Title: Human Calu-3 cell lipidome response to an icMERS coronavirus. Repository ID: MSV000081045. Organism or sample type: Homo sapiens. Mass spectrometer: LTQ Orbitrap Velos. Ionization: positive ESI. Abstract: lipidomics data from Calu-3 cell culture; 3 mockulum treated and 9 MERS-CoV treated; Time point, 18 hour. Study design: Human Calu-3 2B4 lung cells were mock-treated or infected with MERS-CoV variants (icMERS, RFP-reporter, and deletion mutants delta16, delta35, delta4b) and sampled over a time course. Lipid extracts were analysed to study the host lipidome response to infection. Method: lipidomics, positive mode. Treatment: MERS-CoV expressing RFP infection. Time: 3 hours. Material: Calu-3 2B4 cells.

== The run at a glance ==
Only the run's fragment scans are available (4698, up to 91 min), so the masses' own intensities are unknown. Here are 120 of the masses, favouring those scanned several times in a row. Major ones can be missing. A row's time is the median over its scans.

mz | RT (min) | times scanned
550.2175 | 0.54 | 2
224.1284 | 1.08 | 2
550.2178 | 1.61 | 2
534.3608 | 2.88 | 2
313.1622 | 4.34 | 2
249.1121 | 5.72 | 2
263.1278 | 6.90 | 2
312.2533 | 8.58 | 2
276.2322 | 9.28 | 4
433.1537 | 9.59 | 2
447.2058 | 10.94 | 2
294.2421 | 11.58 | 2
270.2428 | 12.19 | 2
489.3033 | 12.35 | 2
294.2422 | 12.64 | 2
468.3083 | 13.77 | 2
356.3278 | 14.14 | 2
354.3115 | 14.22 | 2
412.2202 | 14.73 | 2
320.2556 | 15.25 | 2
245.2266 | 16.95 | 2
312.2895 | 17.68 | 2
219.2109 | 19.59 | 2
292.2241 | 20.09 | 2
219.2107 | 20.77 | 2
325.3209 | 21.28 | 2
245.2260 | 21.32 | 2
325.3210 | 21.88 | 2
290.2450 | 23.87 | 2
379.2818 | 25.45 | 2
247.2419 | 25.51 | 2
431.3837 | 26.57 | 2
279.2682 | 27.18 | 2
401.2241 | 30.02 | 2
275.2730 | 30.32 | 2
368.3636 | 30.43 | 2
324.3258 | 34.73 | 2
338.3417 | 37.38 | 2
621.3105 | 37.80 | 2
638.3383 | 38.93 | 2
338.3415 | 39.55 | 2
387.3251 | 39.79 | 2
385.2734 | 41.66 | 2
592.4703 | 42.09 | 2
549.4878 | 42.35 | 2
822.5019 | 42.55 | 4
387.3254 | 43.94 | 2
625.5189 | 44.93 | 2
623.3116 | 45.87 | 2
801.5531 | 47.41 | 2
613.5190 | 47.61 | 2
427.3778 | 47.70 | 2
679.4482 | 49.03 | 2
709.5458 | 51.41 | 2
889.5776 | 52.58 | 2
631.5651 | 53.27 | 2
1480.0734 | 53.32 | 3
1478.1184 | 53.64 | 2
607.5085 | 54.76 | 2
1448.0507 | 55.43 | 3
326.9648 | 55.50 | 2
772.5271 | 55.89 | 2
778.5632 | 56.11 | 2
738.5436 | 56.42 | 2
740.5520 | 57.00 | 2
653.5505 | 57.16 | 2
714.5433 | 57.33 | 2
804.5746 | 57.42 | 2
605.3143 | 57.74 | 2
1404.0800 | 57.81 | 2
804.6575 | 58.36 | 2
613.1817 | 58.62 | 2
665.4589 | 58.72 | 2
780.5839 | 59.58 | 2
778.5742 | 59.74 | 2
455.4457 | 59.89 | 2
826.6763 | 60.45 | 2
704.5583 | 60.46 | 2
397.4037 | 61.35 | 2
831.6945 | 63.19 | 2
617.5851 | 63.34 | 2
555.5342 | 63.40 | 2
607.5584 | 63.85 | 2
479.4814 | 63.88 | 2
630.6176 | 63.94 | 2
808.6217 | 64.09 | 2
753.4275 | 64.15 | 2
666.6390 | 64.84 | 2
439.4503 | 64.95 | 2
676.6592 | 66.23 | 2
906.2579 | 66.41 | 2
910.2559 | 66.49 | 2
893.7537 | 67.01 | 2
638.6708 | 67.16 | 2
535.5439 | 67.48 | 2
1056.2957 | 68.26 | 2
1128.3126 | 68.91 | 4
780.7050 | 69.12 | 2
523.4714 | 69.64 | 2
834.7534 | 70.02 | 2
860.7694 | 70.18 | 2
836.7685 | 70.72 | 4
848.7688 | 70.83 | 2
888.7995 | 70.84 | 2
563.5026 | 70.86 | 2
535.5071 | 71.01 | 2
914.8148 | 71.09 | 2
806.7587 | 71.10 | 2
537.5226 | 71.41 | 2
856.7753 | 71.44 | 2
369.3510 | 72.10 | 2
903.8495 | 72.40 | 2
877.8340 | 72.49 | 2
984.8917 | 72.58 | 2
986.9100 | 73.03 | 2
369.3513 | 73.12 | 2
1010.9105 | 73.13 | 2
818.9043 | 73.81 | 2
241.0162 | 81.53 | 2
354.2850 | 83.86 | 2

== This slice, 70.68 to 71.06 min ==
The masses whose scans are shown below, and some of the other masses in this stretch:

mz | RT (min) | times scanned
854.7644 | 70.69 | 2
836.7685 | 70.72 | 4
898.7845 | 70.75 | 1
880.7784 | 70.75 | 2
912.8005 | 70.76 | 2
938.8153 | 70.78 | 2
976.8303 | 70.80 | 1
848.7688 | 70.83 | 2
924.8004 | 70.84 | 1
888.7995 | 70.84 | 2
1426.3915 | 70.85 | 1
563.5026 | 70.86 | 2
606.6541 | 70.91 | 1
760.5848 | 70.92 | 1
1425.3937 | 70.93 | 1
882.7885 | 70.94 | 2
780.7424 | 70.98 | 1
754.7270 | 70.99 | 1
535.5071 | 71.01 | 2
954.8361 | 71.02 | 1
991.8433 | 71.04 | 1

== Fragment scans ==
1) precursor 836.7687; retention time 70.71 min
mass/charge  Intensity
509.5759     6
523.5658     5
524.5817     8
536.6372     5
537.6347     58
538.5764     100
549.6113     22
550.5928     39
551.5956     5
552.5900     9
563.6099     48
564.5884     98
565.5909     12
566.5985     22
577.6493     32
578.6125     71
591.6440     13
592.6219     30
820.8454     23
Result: Ion formula probably C52H102NO6+.

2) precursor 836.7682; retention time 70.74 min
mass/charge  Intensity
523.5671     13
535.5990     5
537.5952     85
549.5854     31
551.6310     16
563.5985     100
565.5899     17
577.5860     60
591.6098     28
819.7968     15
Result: Ion formula C52H102NO6+; adduct and structure open. Class: Glycerolipids. A better scan would help confirm this.
Annotated peaks: 537.5952: C37H77O+; 565.5899: C38H77O2+; 591.6098: C40H79O2+

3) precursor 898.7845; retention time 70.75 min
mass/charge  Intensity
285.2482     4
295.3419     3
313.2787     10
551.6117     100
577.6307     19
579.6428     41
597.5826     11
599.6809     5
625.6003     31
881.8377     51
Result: Ion formula probably C57H104NO6+. A better scan would help confirm this.
Annotated peaks: 551.6117: C38H79O+; 577.6307: C40H81O+; 579.6428: C40H83O+; 597.5826: C38H77O4+

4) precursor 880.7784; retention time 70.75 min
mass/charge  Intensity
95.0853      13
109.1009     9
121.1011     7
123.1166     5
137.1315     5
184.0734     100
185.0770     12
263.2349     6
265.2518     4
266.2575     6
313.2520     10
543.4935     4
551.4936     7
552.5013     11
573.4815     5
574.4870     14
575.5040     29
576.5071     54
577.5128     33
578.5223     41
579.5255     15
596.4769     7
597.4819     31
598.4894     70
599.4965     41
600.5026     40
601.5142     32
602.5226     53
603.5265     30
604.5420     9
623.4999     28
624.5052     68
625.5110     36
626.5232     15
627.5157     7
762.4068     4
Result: By mass alone: 123.1166 C9H15+, 121.1011 C9H13+, 109.1009 C8H13+, 95.0853 C7H11+.

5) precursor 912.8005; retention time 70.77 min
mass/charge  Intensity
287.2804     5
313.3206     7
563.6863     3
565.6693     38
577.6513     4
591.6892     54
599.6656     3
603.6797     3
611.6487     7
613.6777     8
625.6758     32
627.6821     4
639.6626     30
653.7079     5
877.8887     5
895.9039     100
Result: Ion formula probably C58H106NO6+.

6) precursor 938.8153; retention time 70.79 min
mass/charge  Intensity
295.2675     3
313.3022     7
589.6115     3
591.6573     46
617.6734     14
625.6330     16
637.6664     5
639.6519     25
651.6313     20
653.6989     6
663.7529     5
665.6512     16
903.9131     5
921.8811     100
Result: Ion formula probably C60H108NO6+. A better scan would help confirm this.

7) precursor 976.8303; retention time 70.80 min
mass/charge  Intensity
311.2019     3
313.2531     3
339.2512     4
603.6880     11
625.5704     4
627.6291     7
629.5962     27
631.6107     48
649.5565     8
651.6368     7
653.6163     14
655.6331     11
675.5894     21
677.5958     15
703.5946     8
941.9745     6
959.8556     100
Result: Ion formula probably C63H110NO6+.

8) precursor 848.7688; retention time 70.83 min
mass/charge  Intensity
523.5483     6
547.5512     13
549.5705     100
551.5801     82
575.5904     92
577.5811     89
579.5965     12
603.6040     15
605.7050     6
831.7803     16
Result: Ion formula probably C53H102NO6+.

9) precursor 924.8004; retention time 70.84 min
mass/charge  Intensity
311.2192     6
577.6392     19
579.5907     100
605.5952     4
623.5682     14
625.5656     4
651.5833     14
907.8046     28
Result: Ion formula probably C59H106NO6+. A better scan would help confirm this.

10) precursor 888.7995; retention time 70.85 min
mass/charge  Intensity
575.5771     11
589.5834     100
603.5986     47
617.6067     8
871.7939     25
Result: Ion formula C56H106NO6+; adduct and structure open. A better scan would help confirm this.

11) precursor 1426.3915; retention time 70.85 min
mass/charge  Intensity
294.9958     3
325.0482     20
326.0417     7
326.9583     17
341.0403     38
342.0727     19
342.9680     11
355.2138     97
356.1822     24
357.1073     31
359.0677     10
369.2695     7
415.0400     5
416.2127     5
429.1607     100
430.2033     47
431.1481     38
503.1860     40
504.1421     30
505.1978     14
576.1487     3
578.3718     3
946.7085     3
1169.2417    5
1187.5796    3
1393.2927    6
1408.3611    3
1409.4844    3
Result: Reads as siloxane background ion. A better scan would help confirm this.

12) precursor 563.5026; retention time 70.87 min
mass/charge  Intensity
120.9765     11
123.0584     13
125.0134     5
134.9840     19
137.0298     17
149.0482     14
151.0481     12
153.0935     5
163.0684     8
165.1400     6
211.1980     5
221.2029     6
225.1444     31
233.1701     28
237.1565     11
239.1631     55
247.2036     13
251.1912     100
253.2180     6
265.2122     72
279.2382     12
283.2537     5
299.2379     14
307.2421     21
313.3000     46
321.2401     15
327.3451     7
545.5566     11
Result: Ion formula C36H67O4+; adduct and structure open. A better scan would help confirm this.

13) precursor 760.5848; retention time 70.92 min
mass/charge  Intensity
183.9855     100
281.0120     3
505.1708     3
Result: Ion formula C42H83NO8P+; adduct and structure open. A better scan would help confirm this.

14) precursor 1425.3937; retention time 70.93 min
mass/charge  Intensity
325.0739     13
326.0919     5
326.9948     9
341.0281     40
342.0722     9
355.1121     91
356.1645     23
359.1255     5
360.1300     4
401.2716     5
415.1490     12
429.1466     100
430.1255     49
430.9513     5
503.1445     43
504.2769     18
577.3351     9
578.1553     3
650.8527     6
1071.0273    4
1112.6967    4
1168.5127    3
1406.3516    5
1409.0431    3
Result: Reads as siloxane background ion. A better scan would help confirm this.

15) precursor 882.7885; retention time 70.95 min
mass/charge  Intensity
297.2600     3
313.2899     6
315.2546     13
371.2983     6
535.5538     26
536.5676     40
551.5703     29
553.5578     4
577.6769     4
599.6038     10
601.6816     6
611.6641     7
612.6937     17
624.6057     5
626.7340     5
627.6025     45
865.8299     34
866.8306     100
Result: Ion formula probably C57H104NO5+. A better scan would help confirm this. Some main peaks are unassigned, so the spectrum may be mixed.

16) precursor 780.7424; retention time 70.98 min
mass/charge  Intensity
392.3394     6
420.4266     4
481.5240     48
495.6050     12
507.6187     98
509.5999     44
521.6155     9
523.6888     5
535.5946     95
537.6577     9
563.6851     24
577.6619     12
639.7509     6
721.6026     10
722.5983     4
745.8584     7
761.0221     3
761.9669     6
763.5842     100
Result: Ion formula probably C49H98NO5+.

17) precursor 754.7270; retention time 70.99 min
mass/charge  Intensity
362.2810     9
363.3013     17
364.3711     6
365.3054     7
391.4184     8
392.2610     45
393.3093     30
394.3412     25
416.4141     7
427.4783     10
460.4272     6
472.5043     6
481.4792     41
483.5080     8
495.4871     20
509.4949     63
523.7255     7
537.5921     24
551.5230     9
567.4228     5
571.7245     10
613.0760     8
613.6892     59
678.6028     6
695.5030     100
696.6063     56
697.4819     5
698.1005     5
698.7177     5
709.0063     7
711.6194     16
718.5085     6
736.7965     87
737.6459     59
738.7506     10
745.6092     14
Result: Ion formula probably C47H96NO5+.

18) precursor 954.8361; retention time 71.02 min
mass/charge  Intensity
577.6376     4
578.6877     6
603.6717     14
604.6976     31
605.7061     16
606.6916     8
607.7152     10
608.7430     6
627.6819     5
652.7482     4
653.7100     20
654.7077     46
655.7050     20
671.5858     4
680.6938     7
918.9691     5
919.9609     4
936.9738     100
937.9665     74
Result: Ion formula probably C61H110NO6+. What was isolated is the M+2 isotope of that ion.

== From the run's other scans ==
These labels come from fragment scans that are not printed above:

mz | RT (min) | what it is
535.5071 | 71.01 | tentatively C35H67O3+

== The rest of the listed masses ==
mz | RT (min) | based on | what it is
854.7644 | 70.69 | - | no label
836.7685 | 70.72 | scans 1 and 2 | tentatively C52H102NO6+
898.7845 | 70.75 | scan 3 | tentatively C57H104NO6+
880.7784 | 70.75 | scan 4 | no label
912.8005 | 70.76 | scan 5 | tentatively C58H106NO6+
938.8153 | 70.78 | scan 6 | tentatively C60H108NO6+
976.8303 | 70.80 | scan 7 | tentatively C63H110NO6+
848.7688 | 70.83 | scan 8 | tentatively C53H102NO6+
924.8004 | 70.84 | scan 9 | tentatively C59H106NO6+
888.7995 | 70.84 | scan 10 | probably C56H106NO6+
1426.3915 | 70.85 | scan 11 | probably a siloxane background ion
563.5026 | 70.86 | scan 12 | probably C36H67O4+
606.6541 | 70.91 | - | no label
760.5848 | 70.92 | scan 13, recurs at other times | probably C42H83NO8P+ (perhaps background, or a peak's tail)
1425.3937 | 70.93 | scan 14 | probably a siloxane background ion
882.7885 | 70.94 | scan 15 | tentatively C57H104NO5+ (the spectrum may be mixed)
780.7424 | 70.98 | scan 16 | tentatively C49H98NO5+
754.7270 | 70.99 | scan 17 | tentatively C47H96NO5+
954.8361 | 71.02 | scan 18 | perhaps an isotope peak of C61H110NO6+
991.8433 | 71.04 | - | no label